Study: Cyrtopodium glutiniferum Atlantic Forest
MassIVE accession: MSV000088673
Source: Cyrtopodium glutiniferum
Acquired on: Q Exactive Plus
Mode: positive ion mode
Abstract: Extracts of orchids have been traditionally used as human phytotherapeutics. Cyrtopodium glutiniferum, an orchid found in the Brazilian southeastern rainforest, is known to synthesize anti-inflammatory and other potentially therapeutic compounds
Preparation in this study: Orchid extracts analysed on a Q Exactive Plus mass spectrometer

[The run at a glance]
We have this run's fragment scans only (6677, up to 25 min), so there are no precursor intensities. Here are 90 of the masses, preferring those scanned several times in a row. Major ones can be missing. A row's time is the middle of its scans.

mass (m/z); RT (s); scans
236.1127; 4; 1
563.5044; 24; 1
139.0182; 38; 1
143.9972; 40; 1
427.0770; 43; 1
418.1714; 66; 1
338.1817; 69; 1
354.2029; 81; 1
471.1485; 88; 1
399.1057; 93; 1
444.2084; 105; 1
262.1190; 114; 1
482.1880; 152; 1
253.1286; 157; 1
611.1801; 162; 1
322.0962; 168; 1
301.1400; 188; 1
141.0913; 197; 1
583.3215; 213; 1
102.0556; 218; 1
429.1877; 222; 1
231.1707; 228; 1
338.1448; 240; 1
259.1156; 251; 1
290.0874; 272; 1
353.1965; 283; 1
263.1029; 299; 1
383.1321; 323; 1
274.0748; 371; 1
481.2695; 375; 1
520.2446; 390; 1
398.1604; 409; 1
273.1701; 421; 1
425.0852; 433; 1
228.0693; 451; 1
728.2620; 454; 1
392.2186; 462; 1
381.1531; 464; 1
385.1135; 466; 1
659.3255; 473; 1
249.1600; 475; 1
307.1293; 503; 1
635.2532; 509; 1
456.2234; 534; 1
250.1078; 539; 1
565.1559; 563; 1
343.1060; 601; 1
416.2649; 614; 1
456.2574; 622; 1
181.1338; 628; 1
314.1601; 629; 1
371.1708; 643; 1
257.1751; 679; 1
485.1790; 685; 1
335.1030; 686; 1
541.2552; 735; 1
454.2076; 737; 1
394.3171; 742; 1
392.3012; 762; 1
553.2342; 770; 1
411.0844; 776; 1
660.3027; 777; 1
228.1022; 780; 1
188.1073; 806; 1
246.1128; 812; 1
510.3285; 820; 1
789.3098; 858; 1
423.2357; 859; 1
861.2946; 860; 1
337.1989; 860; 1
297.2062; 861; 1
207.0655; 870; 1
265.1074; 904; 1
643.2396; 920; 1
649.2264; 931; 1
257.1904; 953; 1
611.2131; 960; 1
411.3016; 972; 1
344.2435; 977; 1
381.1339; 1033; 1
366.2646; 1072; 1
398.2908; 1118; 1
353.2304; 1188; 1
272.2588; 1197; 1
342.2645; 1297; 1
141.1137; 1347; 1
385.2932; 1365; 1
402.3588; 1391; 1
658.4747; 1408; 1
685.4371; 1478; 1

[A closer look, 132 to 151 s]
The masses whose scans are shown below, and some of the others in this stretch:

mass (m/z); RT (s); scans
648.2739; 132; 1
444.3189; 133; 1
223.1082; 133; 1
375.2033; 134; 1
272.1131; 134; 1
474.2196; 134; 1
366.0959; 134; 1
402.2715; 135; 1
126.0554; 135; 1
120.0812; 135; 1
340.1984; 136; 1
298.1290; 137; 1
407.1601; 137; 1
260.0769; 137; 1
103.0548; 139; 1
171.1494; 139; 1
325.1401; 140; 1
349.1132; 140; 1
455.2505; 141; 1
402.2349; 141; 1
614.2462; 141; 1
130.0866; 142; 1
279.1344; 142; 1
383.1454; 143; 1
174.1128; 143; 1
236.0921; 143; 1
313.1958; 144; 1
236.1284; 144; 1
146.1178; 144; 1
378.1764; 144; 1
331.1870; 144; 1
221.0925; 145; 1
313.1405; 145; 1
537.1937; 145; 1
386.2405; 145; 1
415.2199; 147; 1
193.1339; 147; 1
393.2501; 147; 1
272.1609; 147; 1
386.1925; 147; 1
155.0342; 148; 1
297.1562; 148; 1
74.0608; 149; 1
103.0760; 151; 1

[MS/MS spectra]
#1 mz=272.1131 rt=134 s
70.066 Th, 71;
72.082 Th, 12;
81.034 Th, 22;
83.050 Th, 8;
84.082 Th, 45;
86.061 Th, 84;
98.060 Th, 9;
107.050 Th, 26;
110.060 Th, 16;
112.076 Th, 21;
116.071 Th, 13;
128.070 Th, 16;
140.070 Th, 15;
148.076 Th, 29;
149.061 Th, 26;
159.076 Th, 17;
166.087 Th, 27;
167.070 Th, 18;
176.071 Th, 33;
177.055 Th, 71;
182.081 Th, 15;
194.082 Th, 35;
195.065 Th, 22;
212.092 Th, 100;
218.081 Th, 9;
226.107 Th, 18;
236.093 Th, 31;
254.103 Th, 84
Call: Neutral losses: H2O to 254.103, 2 H2O to 236.093, CH2O2 to 226.107, C2H4O2 to 212.092. Fragments with one fitting formula: 107.050 C7H7O+, 86.061 C4H8NO+, 84.082 C5H10N+, 81.034 C5H5O+, 70.066 C4H8N+. Often a marker: 84.082 (lysine or pipecolate immonium), 70.066 (proline immonium); isomers are possible.

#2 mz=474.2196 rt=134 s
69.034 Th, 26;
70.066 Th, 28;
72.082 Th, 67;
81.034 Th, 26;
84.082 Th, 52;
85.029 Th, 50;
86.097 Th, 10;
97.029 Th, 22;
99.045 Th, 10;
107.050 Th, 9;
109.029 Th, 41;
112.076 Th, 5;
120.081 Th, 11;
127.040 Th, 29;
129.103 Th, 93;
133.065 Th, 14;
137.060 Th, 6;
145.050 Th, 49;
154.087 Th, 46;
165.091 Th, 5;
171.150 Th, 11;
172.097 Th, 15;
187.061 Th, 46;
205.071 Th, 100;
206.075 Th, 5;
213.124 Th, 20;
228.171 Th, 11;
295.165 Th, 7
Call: Fragments with one fitting formula: 154.087 C8H12NO2+, 129.103 C6H13N2O+, 85.029 C4H5O2+, 84.082 C5H10N+, 72.082 C4H10N+. Often a marker: 84.082 (lysine or pipecolate immonium); isomers are possible.

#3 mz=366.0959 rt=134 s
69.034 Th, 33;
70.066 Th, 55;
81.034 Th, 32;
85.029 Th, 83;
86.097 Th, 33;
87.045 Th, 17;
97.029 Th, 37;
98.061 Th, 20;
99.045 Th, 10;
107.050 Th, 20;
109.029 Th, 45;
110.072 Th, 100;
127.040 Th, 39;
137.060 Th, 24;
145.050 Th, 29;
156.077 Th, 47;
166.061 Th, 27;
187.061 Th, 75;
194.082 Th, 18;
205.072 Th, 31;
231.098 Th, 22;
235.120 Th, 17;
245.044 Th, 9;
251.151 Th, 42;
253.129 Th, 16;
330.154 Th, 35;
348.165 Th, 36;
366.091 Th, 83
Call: Fragments with one fitting formula: 156.077 C6H10N3O2+, 110.072 C5H8N3+, 109.029 C6H5O2+, 85.029 C4H5O2+, 70.066 C4H8N+. Often a marker: 110.072 (histidine immonium), 70.066 (proline immonium); isomers are possible.

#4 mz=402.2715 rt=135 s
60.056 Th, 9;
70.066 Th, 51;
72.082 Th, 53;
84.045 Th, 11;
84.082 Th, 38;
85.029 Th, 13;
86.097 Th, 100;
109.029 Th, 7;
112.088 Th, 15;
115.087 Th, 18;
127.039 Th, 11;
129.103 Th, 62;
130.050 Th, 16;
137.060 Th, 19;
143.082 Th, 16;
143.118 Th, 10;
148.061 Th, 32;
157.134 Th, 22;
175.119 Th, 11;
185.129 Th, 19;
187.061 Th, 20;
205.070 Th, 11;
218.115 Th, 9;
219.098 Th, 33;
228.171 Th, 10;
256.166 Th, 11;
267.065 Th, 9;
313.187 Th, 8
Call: Formula candidates: C18H36N5O5+, score 0.23. Fragments with one fitting formula: 129.103 C6H13N2O+, 86.097 C5H12N+, 84.082 C5H10N+, 72.082 C4H10N+, 70.066 C4H8N+. Often a marker: 86.097 (leucine or isoleucine immonium), 84.082 (lysine or pipecolate immonium), 70.066 (proline immonium); isomers are possible.

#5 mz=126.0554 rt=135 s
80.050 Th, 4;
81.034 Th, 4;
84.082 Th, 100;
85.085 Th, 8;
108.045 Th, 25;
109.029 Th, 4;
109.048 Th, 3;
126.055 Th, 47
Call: Assigned product ions: 108.045 C6H6NO+, 81.034 C5H5O+. Composition C6H8NO2+; not identified further. Possibly formed in the source. Some main peaks are unassigned, so the spectrum may be mixed.

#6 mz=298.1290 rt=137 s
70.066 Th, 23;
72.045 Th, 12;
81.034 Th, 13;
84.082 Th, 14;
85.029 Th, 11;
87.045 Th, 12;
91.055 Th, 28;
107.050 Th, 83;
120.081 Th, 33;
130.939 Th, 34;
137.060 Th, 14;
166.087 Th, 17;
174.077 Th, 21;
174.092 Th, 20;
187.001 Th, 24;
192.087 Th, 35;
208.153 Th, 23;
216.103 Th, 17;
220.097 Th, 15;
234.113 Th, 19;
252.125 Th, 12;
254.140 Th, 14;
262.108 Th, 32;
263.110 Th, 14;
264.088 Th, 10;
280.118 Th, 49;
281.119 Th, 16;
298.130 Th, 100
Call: Peaks explained: 262.108 C14H16NO4+, 192.087 C7H14NO5+, 120.081 C8H10N+, 107.050 C7H7O+. Likely formula C14H19NO6 ([M+H]+, ion C14H20NO6+). Estimated probability 0.85.

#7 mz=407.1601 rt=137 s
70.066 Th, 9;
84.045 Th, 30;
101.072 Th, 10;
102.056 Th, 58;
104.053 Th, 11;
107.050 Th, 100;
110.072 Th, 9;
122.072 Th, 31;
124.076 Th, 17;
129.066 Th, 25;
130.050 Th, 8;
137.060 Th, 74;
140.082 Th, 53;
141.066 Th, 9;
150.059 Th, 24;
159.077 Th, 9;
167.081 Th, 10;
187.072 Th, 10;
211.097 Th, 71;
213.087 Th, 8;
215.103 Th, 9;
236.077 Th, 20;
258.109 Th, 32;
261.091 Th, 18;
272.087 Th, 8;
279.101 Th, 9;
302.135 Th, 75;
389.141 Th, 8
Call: Fragments with one fitting formula: 140.082 C6H10N3O+, 122.072 C6H8N3+, 107.050 C7H7O+, 102.056 C4H8NO2+, 84.045 C4H6NO+. Often a marker: 84.045 (glutamate or glutamine fragment); isomers are possible.

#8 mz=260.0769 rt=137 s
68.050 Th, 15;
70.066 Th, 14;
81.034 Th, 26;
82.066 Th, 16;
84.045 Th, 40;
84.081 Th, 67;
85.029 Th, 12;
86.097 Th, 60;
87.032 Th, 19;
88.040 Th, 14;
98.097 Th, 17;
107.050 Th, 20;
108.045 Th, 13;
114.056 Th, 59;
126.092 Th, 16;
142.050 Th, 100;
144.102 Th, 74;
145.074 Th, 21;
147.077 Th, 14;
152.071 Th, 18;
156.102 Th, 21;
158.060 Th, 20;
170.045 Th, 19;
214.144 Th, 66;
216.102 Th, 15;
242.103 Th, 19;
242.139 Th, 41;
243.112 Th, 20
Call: Formula candidates: C10H14NO7+, score 0.90. The first would be C10H13NO7 as [M+H]+. Assuming C10H14NO7+: fragment formulas: 144.102 C7H14NO2+, 142.050 C6H8NO3+, 114.056 C5H8NO2+, 84.081 C5H10N+. Neutral losses: C6H8O6 to 84.045.

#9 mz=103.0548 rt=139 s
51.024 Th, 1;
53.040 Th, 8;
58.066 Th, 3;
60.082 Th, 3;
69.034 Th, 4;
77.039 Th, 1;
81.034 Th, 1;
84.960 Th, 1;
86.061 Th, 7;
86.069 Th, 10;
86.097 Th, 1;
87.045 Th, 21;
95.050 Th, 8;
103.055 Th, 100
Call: Best ion formula, uncertain: C8H7+. This spectrum alone may not be enough to confirm it.

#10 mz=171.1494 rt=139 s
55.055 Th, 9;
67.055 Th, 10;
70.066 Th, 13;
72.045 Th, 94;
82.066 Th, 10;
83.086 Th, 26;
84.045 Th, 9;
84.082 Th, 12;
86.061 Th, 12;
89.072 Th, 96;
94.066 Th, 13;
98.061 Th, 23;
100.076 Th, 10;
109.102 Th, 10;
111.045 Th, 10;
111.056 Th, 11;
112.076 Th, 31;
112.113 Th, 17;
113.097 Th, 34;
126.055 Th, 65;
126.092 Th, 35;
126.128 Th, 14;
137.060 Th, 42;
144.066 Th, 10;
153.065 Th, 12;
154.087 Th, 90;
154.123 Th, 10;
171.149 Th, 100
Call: Fragment formulas: 126.092 C7H12NO+, 113.097 C7H13O+, 112.076 C6H10NO+, 89.072 C3H9N2O+, 83.086 C6H11+, 72.045 C3H6NO+. Likely formula C9H18N2O ([M+H]+, ion C9H19N2O+). Estimated probability 0.88.
Candidates for C9H18N2O [M+H]+, with the chance of each: 3-Cyclohexyl-1,1-dimethylurea, CN(C)C(=O)NC1CCCCC1 19% | something else 81%

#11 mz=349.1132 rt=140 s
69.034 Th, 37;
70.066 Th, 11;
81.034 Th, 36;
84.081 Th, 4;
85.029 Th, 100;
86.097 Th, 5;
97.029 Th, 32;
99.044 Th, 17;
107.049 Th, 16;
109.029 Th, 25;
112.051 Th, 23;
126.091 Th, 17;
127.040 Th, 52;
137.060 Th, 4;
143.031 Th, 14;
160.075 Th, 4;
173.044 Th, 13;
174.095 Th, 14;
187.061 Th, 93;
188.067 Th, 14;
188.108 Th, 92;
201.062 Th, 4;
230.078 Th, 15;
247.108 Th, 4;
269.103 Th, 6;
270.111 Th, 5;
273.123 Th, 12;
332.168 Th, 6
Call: Neutral losses: C6H10O5 to 187.061. Fragments with one fitting formula: 127.040 C6H7O3+, 97.029 C5H5O2+, 85.029 C4H5O2+, 81.034 C5H5O+, 69.034 C4H5O+.

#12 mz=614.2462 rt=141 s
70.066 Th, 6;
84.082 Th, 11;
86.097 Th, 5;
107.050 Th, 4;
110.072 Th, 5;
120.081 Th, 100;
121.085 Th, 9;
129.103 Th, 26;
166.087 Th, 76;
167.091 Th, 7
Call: Fragments with one fitting formula: 129.103 C6H13N2O+, 120.081 C8H10N+, 110.072 C5H8N3+, 86.097 C5H12N+, 84.082 C5H10N+. Often a marker: 120.081 (phenylalanine immonium); isomers are possible.

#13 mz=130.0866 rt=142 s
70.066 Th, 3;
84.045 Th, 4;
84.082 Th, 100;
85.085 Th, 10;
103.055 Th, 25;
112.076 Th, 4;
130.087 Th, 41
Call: Composition C6H12NO2+; not identified further. Estimated probability 1.00.

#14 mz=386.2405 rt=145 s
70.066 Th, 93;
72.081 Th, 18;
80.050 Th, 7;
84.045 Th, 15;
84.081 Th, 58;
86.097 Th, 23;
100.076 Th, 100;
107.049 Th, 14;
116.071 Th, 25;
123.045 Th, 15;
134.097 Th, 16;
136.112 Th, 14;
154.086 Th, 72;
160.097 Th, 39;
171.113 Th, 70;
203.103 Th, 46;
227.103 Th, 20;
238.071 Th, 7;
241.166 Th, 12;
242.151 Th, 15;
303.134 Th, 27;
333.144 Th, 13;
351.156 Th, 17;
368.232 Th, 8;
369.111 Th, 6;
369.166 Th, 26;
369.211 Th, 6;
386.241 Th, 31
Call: Fragments: 154.086 C8H12NO2+, 100.076 C5H10NO+, 70.066 C4H8N+. Best ion formula, uncertain: C17H32N5O5+. Estimated probability 0.65.

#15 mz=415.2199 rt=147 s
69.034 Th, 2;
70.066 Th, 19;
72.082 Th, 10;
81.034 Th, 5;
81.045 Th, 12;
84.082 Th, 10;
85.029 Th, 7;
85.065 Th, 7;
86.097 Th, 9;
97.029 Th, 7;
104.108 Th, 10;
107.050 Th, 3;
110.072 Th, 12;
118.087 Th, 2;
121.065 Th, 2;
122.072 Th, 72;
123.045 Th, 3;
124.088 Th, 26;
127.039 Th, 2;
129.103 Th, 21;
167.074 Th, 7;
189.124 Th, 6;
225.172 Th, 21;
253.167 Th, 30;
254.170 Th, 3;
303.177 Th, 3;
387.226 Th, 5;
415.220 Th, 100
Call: Formula candidates: C18H31N4O7+, score 0.17. Neutral losses: C6H10O5 to 253.167. Fragments with one fitting formula: 129.103 C6H13N2O+, 124.088 C6H10N3+, 122.072 C6H8N3+, 81.045 C4H5N2+, 70.066 C4H8N+. Often a marker: 70.066 (proline immonium); isomers are possible.

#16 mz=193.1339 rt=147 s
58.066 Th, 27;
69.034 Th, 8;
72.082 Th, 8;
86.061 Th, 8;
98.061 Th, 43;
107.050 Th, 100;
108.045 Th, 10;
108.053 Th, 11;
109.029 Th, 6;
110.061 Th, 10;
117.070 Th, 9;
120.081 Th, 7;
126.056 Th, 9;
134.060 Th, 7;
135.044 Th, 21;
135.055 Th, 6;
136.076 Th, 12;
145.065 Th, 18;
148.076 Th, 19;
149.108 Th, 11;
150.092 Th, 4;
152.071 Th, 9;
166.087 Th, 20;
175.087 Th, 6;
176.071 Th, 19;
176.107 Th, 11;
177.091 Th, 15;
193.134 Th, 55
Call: Peaks explained: 148.076 C9H10NO+, 107.050 C7H7O+, 98.061 C5H8NO+, 58.066 C3H8N+. Likely formula C11H16N2O ([M+H]+, ion C11H17N2O+). Estimated probability 0.81.

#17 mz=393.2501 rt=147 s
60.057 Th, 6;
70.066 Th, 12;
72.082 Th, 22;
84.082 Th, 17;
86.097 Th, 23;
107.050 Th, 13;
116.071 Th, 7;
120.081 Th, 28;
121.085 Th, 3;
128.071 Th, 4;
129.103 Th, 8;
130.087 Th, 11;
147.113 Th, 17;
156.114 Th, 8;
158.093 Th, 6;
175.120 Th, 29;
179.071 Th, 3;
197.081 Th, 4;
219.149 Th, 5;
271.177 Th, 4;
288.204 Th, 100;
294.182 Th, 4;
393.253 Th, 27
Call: Fragments with one fitting formula: 147.113 C6H15N2O2+, 120.081 C8H10N+, 86.097 C5H12N+, 84.082 C5H10N+, 72.082 C4H10N+. Often a marker: 120.081 (phenylalanine immonium), 86.097 (leucine or isoleucine immonium), 84.082 (lysine or pipecolate immonium); isomers are possible.

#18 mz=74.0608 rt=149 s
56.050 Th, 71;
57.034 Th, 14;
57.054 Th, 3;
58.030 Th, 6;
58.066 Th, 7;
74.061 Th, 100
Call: Fragment formulas: 58.030 C2H4NO+, 57.034 C3H5O+, 56.050 C3H6N+. Best ion formula, uncertain: C3H8NO+. Estimated probability 0.89.
Candidates for C3H7NO [M+H]+, with the chance of each: 2-aminoprop-2-en-1-ol, C=C(N)CO 15% | N-Methylacetamide, CNC(C)=O 11% | Propanamide, CCC(N)=O 9% | 3-aminoprop-2-en-1-ol, NC=CCO 8% | Aminoacetone, CC(=O)CN 7% | something else 50%

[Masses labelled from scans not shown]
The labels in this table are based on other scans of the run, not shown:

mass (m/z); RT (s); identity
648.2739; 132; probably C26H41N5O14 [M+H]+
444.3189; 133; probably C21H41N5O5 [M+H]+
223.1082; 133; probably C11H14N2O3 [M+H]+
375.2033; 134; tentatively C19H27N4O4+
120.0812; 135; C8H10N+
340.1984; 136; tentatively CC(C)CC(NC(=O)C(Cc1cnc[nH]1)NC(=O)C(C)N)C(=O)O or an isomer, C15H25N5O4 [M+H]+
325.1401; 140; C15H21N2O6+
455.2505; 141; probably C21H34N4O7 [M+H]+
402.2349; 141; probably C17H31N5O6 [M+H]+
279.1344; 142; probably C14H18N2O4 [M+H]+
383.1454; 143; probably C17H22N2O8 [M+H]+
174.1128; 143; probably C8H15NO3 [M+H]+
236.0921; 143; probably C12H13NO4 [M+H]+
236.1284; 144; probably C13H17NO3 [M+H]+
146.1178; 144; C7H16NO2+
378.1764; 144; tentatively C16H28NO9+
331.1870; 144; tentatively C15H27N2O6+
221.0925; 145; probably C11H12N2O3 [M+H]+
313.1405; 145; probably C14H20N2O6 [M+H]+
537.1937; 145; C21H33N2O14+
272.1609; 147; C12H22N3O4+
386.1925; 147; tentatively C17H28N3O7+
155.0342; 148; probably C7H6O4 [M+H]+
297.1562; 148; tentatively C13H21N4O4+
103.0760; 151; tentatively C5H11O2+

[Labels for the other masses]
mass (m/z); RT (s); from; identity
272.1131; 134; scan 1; not assigned
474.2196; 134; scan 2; not assigned
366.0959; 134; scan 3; not assigned
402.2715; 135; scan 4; not assigned
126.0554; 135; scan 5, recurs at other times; probably C6H8NO2+ (the spectrum may be mixed) (perhaps background, or a peak's tail)
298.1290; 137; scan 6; probably C14H19NO6 [M+H]+
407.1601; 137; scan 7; not assigned
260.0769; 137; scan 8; not assigned
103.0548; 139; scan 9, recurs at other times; tentatively C8H7+ (perhaps background, or a peak's tail)
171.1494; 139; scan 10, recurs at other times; probably C9H18N2O [M+H]+ (perhaps background, or a peak's tail)
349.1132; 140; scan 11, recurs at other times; not assigned (perhaps background, or a peak's tail)
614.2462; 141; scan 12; not assigned
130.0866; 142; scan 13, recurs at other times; C6H12NO2+ (perhaps background, or a peak's tail)
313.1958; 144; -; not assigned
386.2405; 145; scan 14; tentatively C17H32N5O5+
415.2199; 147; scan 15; not assigned
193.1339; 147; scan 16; probably C11H16N2O [M+H]+
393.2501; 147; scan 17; not assigned
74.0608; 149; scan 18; tentatively C3H8NO+